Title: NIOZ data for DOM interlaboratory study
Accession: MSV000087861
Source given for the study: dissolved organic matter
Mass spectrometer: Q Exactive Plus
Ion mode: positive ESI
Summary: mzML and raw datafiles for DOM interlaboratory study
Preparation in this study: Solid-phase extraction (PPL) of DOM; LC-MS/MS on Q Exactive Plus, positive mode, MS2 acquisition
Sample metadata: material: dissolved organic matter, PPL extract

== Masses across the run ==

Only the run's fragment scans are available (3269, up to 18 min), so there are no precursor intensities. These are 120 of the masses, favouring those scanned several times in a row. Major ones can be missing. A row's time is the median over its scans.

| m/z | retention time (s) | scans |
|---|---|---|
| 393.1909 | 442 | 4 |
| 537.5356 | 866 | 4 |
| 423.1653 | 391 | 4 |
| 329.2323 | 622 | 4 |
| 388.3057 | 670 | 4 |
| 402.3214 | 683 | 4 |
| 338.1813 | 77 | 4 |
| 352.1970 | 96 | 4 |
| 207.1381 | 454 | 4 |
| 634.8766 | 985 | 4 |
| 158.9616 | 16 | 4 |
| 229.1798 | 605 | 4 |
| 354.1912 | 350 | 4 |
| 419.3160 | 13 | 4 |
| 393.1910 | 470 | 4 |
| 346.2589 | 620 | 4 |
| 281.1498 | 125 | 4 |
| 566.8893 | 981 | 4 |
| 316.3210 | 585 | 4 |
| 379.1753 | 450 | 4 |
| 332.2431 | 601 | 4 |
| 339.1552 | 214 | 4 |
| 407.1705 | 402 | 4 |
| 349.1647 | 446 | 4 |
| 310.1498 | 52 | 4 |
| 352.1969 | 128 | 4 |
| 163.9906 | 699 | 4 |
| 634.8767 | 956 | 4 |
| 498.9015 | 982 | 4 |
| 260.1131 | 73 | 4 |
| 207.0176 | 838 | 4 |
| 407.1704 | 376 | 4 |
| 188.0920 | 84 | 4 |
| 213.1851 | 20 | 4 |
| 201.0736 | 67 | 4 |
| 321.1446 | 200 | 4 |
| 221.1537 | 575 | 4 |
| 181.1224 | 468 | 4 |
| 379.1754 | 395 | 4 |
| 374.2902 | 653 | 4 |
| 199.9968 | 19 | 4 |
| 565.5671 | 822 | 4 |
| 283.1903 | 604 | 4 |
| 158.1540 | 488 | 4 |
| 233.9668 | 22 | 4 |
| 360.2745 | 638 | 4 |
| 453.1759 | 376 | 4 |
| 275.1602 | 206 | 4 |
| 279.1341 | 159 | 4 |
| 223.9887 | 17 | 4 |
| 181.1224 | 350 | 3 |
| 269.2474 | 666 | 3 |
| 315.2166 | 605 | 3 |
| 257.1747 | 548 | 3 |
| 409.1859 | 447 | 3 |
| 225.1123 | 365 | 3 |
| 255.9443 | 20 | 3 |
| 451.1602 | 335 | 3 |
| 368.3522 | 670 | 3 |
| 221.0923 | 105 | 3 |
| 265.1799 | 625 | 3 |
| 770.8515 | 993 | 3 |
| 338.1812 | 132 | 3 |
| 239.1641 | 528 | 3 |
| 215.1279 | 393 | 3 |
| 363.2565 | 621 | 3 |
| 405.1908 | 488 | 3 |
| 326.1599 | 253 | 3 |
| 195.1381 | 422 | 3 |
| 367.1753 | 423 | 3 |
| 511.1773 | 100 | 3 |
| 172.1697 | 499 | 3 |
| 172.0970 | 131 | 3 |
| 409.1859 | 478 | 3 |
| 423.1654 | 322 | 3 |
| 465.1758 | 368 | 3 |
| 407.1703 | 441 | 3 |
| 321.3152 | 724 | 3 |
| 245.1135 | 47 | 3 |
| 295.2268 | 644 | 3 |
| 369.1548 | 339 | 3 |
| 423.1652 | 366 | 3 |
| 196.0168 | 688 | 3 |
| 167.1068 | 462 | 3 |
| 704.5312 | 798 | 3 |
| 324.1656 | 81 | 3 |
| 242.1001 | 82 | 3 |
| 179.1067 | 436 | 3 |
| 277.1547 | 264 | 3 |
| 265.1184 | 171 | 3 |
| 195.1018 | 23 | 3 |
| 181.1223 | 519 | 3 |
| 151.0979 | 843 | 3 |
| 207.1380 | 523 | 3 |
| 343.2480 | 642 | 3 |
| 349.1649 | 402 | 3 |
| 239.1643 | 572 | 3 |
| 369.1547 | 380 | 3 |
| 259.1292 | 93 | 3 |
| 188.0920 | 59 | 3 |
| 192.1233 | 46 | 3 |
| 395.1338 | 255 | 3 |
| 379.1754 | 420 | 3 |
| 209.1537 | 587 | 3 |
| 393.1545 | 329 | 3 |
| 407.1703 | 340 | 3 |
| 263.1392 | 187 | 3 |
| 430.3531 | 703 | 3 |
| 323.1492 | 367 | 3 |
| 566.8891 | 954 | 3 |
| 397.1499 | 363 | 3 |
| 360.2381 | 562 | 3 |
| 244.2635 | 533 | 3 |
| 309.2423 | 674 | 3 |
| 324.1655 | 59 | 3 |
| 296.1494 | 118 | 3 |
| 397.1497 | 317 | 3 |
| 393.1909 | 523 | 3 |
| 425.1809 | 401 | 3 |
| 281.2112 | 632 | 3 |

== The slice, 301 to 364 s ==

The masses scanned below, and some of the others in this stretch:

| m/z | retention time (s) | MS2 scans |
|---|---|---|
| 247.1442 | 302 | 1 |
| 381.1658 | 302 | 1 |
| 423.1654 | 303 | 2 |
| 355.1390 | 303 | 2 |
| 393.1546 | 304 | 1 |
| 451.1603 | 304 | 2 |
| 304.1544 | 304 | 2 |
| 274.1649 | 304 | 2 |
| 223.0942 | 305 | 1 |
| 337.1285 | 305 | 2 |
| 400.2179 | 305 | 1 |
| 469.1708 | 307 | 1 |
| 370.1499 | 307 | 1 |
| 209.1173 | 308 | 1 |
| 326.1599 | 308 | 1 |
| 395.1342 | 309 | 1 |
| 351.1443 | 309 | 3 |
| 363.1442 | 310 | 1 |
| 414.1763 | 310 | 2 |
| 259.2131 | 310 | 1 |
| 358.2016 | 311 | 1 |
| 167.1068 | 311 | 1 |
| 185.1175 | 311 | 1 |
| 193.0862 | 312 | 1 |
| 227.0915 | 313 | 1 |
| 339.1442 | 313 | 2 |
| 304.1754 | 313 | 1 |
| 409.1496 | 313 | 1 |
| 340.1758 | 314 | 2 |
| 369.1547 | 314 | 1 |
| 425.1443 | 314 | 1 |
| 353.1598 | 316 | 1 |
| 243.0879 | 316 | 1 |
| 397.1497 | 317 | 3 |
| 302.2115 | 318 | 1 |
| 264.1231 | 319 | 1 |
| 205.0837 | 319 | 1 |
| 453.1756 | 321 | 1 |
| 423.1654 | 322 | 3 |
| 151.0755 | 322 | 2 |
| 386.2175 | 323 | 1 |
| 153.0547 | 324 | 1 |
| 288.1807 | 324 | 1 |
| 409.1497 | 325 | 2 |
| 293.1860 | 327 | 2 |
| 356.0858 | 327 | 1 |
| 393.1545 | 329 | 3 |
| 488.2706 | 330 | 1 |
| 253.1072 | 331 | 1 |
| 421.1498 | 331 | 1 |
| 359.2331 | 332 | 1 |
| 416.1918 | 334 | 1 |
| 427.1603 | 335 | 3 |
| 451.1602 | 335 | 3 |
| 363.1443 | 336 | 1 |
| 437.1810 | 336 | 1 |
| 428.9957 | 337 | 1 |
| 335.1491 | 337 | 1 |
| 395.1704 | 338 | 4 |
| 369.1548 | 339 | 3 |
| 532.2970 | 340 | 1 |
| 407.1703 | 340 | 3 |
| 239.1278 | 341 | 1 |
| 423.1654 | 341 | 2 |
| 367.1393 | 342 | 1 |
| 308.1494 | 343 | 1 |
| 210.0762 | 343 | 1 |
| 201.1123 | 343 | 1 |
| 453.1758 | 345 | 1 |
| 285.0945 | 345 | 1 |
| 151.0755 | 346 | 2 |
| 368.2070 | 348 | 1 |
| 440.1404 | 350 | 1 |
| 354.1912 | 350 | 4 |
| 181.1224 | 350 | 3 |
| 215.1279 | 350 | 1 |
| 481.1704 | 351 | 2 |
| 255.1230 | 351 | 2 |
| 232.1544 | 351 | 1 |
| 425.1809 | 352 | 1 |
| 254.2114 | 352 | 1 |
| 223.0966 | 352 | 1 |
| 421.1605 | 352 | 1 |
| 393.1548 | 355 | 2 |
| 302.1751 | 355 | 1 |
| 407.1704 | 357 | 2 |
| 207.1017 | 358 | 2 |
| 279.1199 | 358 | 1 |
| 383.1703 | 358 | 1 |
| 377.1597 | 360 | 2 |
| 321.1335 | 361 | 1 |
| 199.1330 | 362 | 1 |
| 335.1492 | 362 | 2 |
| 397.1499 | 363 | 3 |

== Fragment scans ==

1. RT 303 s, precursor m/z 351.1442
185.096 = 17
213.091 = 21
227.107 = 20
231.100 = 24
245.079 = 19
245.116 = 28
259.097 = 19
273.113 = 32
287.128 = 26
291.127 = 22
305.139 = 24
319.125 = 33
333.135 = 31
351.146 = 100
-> C18H23O7+; most likely C18H22O7 as [M+H]+. No structure assigned. Estimated probability 0.91.
Annotated peaks: 351.146 = precursor; 333.135 = C18H21O6+ loss of H2O; 305.139 = C17H21O5+ loss of CH2O2; 287.128 = C17H19O4+ loss of CH2O2 + H2O; 273.113 = C16H17O4+ loss of C2H6O3; 259.097 = C15H15O4+ loss of C3H8O3; 227.107 = C15H15O2+; 213.091 = C14H13O2+; 185.096 = C13H13O+

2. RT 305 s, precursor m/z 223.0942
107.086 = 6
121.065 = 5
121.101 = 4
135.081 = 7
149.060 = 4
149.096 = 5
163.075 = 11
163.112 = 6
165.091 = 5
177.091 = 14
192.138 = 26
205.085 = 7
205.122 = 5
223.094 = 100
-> C10H16NaO4+; most likely C10H16O4 as [M+Na]+. No structure assigned.

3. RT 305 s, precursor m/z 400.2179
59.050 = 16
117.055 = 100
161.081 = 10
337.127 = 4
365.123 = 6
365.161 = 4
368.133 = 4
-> Small ions: 161.081 C7H13O4+, 117.055 C5H9O3+. Ranked ion formulas (unconfirmed): C16H34NO10+ 0.15.

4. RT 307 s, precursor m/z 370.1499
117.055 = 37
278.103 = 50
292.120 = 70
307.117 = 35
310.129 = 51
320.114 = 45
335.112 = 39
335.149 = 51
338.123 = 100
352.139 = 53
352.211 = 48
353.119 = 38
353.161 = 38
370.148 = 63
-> The ion is C17H24NO8+.

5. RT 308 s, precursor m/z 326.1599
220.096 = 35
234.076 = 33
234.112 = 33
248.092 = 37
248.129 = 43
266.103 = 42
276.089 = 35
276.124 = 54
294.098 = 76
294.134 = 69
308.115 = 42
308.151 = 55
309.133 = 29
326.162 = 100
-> The ion is C16H24NO6+. Estimated probability 1.00.
Annotated peaks: 326.162 = precursor; 309.133 = C16H21O6+ loss of NH3; 308.151 = C16H22NO5+ loss of H2O; 294.134 = C15H20NO5+ loss of CH4O; 276.124 = C15H18NO4+; 266.103 = C13H16NO5+ loss of C3H8O; 248.129 = C14H18NO3+ loss of C2H6O3; 248.092 = C13H14NO4+

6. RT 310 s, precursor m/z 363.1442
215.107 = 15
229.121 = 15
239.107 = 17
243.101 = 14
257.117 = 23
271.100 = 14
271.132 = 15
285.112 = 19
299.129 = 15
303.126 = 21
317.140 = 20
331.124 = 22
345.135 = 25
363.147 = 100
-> C19H23O7+; most likely C19H22O7 as [M+H]+. No structure assigned. Estimated probability 0.90.
Annotated peaks: 363.147 = precursor; 345.135 = C19H21O6+ loss of H2O; 317.140 = C18H21O5+ loss of CH2O2; 299.129 = C18H19O4+ loss of CH2O2 + H2O; 285.112 = C17H17O4+ loss of C2H6O3; 239.107 = C16H15O2+; 215.107 = C14H15O2+

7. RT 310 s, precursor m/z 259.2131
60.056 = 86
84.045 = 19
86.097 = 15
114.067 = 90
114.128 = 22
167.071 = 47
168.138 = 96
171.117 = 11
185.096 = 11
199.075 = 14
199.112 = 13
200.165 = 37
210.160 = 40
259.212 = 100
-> C12H27N4O2+; most likely C12H26N4O2 as [M+H]+. No structure assigned. Estimated probability 0.74. Likely class: Carboxylic acids and derivatives. A better scan would help confirm this.
Annotated peaks: 259.212 = precursor; 210.160 = C11H20N3O+; 200.165 = C11H22NO2+ loss of CH5N3; 168.138 = C10H18NO+ loss of C2H9N3O; 114.128 = C7H16N+; 114.067 = C4H8N3O+; 86.097 = C5H12N+; 84.045 = C4H6NO+

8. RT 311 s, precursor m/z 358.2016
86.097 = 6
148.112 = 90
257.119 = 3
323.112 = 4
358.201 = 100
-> The ion is C21H28NO4+. A better scan would help confirm this. Estimated probability 0.97.
Annotated peaks: 358.201 = precursor; 148.112 = C10H14N+; 86.097 = C5H12N+

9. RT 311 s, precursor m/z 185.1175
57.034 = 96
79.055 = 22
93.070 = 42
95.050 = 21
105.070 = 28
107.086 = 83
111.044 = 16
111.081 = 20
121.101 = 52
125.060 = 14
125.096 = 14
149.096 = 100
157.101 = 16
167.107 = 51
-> C10H17O3+; most likely C10H16O3 as [M+H]+. No structure assigned. Estimated probability 0.81.
Annotated peaks: 167.107 = C10H15O2+ loss of H2O; 149.096 = C10H13O+ loss of 2 H2O; 125.096 = C8H13O+ loss of C2H4O2; 125.060 = C7H9O2+ loss of C3H8O; 121.101 = C9H13+ loss of CH2O2 + H2O; 111.081 = C7H11O+ loss of C3H6O2; 111.044 = C6H7O2+ loss of C4H10O; 107.086 = C8H11+ loss of C2H6O3; 105.070 = C8H9+; 95.050 = C6H7O+ loss of C4H10O2; 93.070 = C7H9+ loss of C3H8O3; 79.055 = C6H7+; 57.034 = C3H5O+

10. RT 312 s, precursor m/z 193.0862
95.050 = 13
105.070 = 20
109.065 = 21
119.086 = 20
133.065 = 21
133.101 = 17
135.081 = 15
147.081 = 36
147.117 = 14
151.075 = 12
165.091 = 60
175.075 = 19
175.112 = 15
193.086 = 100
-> The ion is C11H13O3+. A better scan would help confirm this. Estimated probability 0.98.
Annotated peaks: 193.086 = precursor; 175.075 = C11H11O2+ loss of H2O; 165.091 = C10H13O2+ loss of CO; 151.075 = C9H11O2+ loss of C2H2O; 147.081 = C10H11O+ loss of CH2O2; 135.081 = C9H11O+ loss of C2H2O2; 133.065 = C9H9O+ loss of C2H4O2; 119.086 = C9H11+ loss of C2H2O3; 109.065 = C7H9O+ loss of C4H4O2; 105.070 = C8H9+ loss of C3H4O3; 95.050 = C6H7O+ loss of C5H6O2

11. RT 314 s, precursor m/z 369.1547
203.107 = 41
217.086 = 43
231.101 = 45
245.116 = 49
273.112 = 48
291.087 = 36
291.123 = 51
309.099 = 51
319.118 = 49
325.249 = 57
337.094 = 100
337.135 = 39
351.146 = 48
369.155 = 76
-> C18H25O8+; most likely C18H24O8 as [M+H]+. No structure assigned. Estimated probability 0.85.
Annotated peaks: 369.155 = precursor; 319.118 = C17H19O6+; 291.123 = C16H19O5+ loss of C2H6O3; 291.087 = C15H15O6+; 273.112 = C16H17O4+; 203.107 = C13H15O2+

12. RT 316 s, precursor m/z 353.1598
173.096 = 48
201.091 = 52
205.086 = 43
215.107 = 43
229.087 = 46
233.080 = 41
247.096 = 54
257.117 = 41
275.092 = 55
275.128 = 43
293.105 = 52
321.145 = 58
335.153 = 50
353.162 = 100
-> C18H25O7+; most likely C18H24O7 as [M+H]+. No structure assigned. Estimated probability 0.91.
Annotated peaks: 353.162 = precursor; 275.128 = C16H19O4+ loss of C2H6O3; 275.092 = C15H15O5+; 257.117 = C16H17O3+; 215.107 = C14H15O2+; 201.091 = C13H13O2+; 173.096 = C12H13O+

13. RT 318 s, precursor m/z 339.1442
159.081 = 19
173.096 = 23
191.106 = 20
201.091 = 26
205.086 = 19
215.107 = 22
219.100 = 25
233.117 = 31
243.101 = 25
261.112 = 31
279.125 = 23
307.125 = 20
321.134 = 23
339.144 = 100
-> The ion is C17H23O7+. Estimated probability 1.00.
Annotated peaks: 339.144 = precursor; 321.134 = C17H21O6+ loss of H2O; 215.107 = C14H15O2+; 201.091 = C13H13O2+; 173.096 = C12H13O+; 159.081 = C11H11O+

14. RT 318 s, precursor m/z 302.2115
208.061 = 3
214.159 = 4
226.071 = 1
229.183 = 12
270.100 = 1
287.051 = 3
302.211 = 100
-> Tentative composition C19H28NO2+. Estimated probability 0.62.
Annotated peaks: 302.211 = precursor; 229.183 = C16H23N+•; 214.159 = C15H20N+ loss of C4H8O2

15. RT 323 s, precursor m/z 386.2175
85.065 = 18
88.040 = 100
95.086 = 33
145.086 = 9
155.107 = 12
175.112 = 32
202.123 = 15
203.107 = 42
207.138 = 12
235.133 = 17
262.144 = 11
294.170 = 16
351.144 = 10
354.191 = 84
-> C19H32NO7+; most likely C19H31NO7 as [M+H]+. No structure assigned. Estimated probability 0.81.
Annotated peaks: 294.170 = C16H24NO4+ loss of C3H8O3; 235.133 = C14H19O3+; 207.138 = C13H19O2+; 203.107 = C13H15O2+; 202.123 = C13H16NO+; 175.112 = C12H15O+; 155.107 = C9H15O2+; 145.086 = C7H13O3+; 95.086 = C7H11+; 88.040 = C3H6NO2+; 85.065 = C5H9O+

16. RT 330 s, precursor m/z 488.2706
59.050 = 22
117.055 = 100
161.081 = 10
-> C20H42NO12+; most likely C20H38O12 as [M+NH4]+. No structure assigned. Estimated probability 0.89. Likely class: Carboxylic acids and derivatives.
Structure candidates for C20H38O12 [M+NH4]+, most likely first: 0.46 COC(=O)COCCOCCOCCOCCOCCOCCOCCOCC(=O)OC; 0.08 O=C(O)CCOCCOCCOCCOCCOCCOCCOCCOCCC(=O)O; 0.46 not listed
Annotated peaks: 161.081 = C7H13O4+; 117.055 = C5H9O3+; 59.050 = C3H7O+

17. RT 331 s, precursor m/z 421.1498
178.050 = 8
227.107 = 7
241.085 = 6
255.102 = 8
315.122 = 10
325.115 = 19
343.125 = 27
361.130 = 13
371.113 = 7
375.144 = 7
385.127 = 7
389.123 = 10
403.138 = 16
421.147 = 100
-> Mass differences fit C2H4O2 to 361.130.

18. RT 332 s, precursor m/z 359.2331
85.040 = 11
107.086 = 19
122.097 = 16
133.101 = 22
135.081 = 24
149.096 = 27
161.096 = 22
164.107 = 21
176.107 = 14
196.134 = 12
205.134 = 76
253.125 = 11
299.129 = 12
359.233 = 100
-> The ion is C21H31N2O3+. A better scan would help confirm this. Estimated probability 0.91.
Annotated peaks: 359.233 = precursor; 205.134 = C12H17N2O+; 196.134 = C11H18NO2+; 176.107 = C11H14NO+; 164.107 = C10H14NO+; 161.096 = C11H13O+; 149.096 = C10H13O+; 135.081 = C9H11O+; 133.101 = C10H13+; 122.097 = C8H12N+; 107.086 = C8H11+; 85.040 = C3H5N2O+

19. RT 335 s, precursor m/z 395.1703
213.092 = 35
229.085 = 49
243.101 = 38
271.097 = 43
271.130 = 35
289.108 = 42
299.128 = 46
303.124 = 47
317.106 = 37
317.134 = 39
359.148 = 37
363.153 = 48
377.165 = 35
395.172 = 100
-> C20H27O8+; most likely C20H26O8 as [M+H]+. No structure assigned. Estimated probability 0.78.
Annotated peaks: 395.172 = precursor; 303.124 = C17H19O5+ loss of C3H8O3; 299.128 = C18H19O4+; 289.108 = C16H17O5+; 243.101 = C15H15O3+; 213.092 = C14H13O2+

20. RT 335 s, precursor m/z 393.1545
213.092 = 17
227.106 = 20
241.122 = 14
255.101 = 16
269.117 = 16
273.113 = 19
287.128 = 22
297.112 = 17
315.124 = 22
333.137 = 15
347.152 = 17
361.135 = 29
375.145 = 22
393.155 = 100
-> C20H25O8+; most likely C20H24O8 as [M+H]+. No structure assigned. Estimated probability 0.86.
Annotated peaks: 393.155 = precursor; 375.145 = C20H23O7+ loss of H2O; 315.124 = C18H19O5+ loss of C2H6O3; 297.112 = C18H17O4+; 287.128 = C17H19O4+; 273.113 = C16H17O4+; 241.122 = C16H17O2+; 213.092 = C14H13O2+

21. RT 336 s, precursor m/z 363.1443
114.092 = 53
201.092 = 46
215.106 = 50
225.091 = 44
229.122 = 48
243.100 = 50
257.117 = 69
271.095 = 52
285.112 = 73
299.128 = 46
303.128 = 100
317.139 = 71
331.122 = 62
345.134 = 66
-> Mass differences fit H2O to 345.134, CH2O2 to 317.139, CH2O2 + H2O to 299.128, C6H10O5 to 201.092. Small ions: 114.092 C6H12NO+.

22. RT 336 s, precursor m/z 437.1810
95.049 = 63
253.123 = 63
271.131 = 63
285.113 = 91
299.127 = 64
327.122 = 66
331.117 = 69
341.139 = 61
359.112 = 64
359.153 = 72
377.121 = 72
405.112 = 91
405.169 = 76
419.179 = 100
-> Tentative composition C22H29O9+. A better scan would help confirm this.

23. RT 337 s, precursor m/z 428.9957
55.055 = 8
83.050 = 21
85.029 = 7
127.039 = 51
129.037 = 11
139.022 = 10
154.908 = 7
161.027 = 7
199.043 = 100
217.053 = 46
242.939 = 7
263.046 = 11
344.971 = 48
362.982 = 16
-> Small ions: 127.039 C6H7O3+, 85.029 C4H5O2+, 83.050 C5H7O+.

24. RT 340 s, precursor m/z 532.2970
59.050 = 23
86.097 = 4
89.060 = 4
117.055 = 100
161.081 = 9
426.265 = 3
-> [M+NH4]+ of C22H42O13, probably COC(=O)COCCOCCOCCOCCOCCOCCOCCOCCOCC(=O)OC. Estimated probability 0.71. Likely class: Carboxylic acids and derivatives.
Structure candidates for C22H42O13 [M+NH4]+, most likely first: 0.71 COC(=O)COCCOCCOCCOCCOCCOCCOCCOCCOCC(=O)OC; 0.03 O=C(O)CCOCCOCCOCCOCCOCCOCCOCCOCCOCCC(=O)O; 0.26 not listed
Annotated peaks: 161.081 = C7H13O4+ (*CCOCCOCC(=O)OC); 117.055 = C5H9O3+ (*CCOCC(=O)OC); 89.060 = C4H9O2+; 59.050 = C3H7O+

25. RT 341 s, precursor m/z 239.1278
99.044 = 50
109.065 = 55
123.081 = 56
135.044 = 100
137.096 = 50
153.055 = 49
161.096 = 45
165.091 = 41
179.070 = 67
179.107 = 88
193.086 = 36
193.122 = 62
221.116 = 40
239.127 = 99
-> Mass differences fit CH2O2 to 193.122, C2H6O to 193.086, C2H4O2 to 179.107. Small ions: 161.096 C11H13O+, 153.055 C8H9O3+, 137.096 C9H13O+, 123.081 C8H11O+, 109.065 C7H9O+, 99.044 C5H7O2+.

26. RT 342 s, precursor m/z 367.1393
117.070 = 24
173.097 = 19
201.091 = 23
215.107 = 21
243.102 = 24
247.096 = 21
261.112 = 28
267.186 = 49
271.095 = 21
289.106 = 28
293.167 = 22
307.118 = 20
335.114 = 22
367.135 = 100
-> Mass differences fit CH4O to 335.114, C2H4O2 to 307.118. Small ions: 117.070 C9H9+.

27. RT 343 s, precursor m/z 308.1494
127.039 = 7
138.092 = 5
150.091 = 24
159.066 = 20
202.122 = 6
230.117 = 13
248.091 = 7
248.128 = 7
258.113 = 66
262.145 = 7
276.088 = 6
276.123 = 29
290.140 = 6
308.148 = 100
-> Mass differences fit CH4O to 276.123, C2H4O2 to 248.128. Small ions: 159.066 C7H11O4+, 150.091 C9H12NO+, 138.092 C8H12NO+, 127.039 C6H7O3+.

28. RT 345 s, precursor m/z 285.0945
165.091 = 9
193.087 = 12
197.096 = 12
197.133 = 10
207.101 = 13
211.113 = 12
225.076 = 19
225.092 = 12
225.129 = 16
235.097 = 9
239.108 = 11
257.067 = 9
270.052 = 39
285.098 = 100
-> Unknown.

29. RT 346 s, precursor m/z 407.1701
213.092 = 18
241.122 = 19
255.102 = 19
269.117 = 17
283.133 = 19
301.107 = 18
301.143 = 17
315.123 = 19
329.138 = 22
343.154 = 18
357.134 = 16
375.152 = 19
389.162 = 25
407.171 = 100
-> Tentatively Ailantinol A, COC(=O)C(C)C1CC(=O)OC2CC3C(C)=CC(=O)C(O)C3(C)C3C(=O)OCC213 or a related isomer (C21H26O8, [M+H]+). Estimated probability 0.50.
Structure candidates for C21H26O8 [M+H]+, most likely first: 0.14 Ailantinol A, COC(=O)C(C)C1CC(=O)OC2CC3C(C)=CC(=O)C(O)C3(C)C3C(=O)OCC213; 0.86 not listed
Annotated peaks: 407.171 = precursor; 389.162 = C21H25O7+ loss of H2O; 357.134 = C20H21O6+; 315.123 = C18H19O5+ loss of C3H8O3; 301.107 = C17H17O5+; 283.133 = C18H19O3+; 255.102 = C16H15O3+; 213.092 = C14H13O2+

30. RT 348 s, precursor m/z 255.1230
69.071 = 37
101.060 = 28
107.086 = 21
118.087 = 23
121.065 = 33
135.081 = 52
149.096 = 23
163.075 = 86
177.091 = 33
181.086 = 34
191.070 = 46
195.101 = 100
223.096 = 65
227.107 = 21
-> C13H19O5+; most likely C13H18O5 as [M+H]+. No structure assigned. Estimated probability 0.85.
Annotated peaks: 195.101 = C11H15O3+ loss of C2H4O2; 191.070 = C11H11O3+; 181.086 = C10H13O3+ loss of C3H6O2; 177.091 = C11H13O2+ loss of C2H6O3; 163.075 = C10H11O2+ loss of C3H8O3; 149.096 = C10H13O+; 135.081 = C9H11O+; 121.065 = C8H9O+; 107.086 = C8H11+; 101.060 = C5H9O2+; 69.071 = C5H9+

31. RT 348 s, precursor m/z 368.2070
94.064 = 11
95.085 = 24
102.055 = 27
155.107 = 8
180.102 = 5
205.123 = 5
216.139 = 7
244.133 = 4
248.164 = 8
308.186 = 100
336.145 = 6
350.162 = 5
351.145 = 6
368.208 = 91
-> C19H30NO6+; most likely C19H29NO6 as [M+H]+. No structure assigned.

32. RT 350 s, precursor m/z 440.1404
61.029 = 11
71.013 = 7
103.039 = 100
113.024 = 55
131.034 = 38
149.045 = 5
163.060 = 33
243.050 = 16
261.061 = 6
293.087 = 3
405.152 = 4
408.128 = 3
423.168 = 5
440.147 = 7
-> C16H26NO13+; most likely C16H22O13 as [M+NH4]+. No structure assigned. Estimated probability 0.89.
Annotated peaks: 261.061 = C10H13O8+; 243.050 = C10H11O7+; 163.060 = C6H11O5+; 149.045 = C5H9O5+; 131.034 = C5H7O4+; 113.024 = C5H5O3+; 103.039 = C4H7O3+; 71.013 = C3H3O2+; 61.029 = C2H5O2+

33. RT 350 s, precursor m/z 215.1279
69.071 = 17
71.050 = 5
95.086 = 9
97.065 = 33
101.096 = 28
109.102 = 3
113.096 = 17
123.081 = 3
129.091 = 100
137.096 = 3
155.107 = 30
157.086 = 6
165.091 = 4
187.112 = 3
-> C11H19O4+; most likely C11H18O4 as [M+H]+. No structure assigned. Estimated probability 0.89.
Annotated peaks: 157.086 = C8H13O3+ loss of C3H6O; 155.107 = C9H15O2+ loss of C2H4O2; 129.091 = C7H13O2+ loss of C4H6O2; 113.096 = C7H13O+; 101.096 = C6H13O+; 97.065 = C6H9O+; 95.086 = C7H11+; 71.050 = C4H7O+; 69.071 = C5H9+

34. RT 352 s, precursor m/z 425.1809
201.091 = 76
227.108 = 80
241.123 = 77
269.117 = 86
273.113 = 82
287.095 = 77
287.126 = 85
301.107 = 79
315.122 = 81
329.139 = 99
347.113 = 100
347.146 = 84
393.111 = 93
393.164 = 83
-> The ion is C21H29O9+. A better scan would help confirm this. Estimated probability 0.95.
Annotated peaks: 347.113 = C18H19O7+; 329.139 = C19H21O5+; 273.113 = C16H17O4+; 241.123 = C16H17O2+; 227.108 = C15H15O2+; 201.091 = C13H13O2+

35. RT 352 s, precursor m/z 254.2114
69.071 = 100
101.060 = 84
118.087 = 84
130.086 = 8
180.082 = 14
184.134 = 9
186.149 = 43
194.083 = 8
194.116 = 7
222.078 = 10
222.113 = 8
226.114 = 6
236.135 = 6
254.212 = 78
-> Mass differences fit C5H8 to 186.149. Ranked ion formulas (unconfirmed): C15H28NO2+ 0.82. If right, neutral C15H27NO2, [M+H]+. Under C15H28NO2+: fragments: 186.149 C10H20NO2+, 184.134 C10H18NO2+, 130.086 C6H12NO2+, 118.087 C5H12NO2+, 101.060 C5H9O2+, 69.071 C5H9+.

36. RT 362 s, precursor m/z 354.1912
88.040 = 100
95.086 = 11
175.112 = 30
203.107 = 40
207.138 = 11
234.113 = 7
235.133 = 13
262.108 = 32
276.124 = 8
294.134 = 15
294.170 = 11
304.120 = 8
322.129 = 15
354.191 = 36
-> C18H28NO6+; most likely C18H27NO6 as [M+H]+. No structure assigned. Estimated probability 0.89. Likely class: Carboxylic acids and derivatives.
Annotated peaks: 354.191 = precursor; 294.170 = C16H24NO4+ loss of C2H4O2; 294.134 = C15H20NO5+ loss of C3H8O; 276.124 = C15H18NO4+; 235.133 = C14H19O3+; 234.113 = C13H16NO3+; 207.138 = C13H19O2+; 203.107 = C13H15O2+; 175.112 = C12H15O+; 95.086 = C7H11+; 88.040 = C3H6NO2+

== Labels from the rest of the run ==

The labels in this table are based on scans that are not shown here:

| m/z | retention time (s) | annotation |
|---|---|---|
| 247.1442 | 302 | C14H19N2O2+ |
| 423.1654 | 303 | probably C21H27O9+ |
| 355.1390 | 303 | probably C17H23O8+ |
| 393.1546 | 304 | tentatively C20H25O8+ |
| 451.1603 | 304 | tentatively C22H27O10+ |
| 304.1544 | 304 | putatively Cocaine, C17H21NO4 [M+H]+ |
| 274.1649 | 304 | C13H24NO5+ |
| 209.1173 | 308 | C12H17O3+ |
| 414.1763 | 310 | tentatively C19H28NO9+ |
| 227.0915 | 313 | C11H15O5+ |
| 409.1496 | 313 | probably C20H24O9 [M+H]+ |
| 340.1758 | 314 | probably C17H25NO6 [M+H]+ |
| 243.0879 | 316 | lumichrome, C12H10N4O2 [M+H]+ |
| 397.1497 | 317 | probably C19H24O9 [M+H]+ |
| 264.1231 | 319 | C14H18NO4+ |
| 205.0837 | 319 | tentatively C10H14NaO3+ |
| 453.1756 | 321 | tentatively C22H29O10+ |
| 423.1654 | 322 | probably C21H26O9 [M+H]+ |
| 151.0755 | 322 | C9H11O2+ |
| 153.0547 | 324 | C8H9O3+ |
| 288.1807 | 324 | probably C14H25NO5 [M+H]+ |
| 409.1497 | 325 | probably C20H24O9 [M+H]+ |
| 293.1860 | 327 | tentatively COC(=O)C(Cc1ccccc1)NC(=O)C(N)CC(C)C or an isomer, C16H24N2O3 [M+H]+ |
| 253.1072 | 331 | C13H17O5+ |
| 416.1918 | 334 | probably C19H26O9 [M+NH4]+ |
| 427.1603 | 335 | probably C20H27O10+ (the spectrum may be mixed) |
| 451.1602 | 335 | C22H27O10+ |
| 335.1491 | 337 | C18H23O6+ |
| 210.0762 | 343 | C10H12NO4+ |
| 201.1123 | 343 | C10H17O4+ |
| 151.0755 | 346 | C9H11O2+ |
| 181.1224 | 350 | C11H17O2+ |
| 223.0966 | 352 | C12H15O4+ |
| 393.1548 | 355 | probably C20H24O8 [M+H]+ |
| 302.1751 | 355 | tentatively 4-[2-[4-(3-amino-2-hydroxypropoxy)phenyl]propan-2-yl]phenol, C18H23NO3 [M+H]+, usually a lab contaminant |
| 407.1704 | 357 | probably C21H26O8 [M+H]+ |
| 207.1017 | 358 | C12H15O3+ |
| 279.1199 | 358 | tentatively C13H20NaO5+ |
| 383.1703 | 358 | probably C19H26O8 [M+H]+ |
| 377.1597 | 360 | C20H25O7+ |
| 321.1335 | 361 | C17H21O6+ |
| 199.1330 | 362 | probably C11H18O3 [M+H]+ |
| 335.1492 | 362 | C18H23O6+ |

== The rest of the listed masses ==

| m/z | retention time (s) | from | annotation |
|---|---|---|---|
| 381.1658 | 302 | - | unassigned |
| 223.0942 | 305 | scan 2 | probably C10H16O4 [M+Na]+ |
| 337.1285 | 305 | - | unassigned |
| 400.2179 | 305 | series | likely an ethoxylated polymer, one of a series with steps of C2H4O |
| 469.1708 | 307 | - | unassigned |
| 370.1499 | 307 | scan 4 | probably C17H24NO8+ |
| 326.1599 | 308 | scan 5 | C16H24NO6+ |
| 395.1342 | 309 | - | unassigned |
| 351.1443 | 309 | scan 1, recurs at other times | probably C18H22O7 [M+H]+ (perhaps background, or a peak's tail) |
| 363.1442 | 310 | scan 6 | probably C19H22O7 [M+H]+ |
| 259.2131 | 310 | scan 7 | probably C12H26N4O2 [M+H]+ |
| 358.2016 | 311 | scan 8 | probably C21H28NO4+ |
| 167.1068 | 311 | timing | probably [M+H-H2O]+ of the molecule that gives 185.1175 (C10H16O3) |
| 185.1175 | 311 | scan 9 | probably C10H16O3 [M+H]+ |
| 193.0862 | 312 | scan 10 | probably C11H13O3+ |
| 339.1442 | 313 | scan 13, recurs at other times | C17H23O7+ (perhaps background, or a peak's tail) |
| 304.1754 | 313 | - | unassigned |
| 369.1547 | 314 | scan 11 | probably C18H24O8 [M+H]+ |
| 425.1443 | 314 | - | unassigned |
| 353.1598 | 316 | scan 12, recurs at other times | probably C18H24O7 [M+H]+ (perhaps background, or a peak's tail) |
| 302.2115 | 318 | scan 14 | tentatively C19H28NO2+ |
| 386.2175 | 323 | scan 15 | probably C19H31NO7 [M+H]+ |
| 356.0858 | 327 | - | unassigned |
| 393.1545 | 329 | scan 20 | probably C20H24O8 [M+H]+ |
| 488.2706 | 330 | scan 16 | probably C20H38O12 [M+NH4]+, in a PEG-type series, so probably a contaminant |
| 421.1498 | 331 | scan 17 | unassigned |
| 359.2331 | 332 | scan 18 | probably C21H31N2O3+ |
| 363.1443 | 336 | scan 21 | unassigned |
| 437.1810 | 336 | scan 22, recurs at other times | tentatively C22H29O9+ (perhaps background, or a peak's tail) |
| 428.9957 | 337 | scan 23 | unassigned |
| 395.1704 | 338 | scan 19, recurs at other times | probably C20H26O8 [M+H]+ (perhaps background, or a peak's tail) |
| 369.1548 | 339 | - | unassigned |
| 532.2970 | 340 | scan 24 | likely COC(=O)COCCOCCOCCOCCOCCOCCOCCOCCOCC(=O)OC, C22H42O13 [M+NH4]+, usually a lab contaminant |
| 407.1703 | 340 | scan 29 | tentatively Ailantinol A or an isomer, C21H26O8 [M+H]+ |
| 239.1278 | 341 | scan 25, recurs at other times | unassigned (perhaps background, or a peak's tail) |
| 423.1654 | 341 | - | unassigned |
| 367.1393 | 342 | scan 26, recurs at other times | unassigned (perhaps background, or a peak's tail) |
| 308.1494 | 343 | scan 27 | unassigned |
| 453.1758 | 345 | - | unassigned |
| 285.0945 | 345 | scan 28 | unassigned |
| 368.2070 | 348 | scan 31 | probably C19H29NO6 [M+H]+ |
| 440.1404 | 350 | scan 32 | probably C16H22O13 [M+NH4]+ |
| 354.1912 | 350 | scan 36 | probably C18H27NO6 [M+H]+ |
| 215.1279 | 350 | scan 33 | probably C11H18O4 [M+H]+ |
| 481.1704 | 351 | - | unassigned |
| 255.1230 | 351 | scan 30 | probably C13H18O5 [M+H]+ |
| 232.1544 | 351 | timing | probably [M+NH4]+ of the molecule that gives 215.1279 (C11H18O4) |
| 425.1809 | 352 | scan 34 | probably C21H29O9+ |
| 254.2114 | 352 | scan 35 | unassigned |
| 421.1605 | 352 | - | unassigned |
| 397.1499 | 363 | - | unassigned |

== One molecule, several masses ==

- At 311 s, 2 masses probably come from one molecule, C10H16O3: 185.1175 [M+H]+ and 167.1068 [M+H-H2O]+.
- At 350 s, 2 masses probably come from one molecule, C11H18O4: 215.1279 [M+H]+ and 232.1544 [M+NH4]+.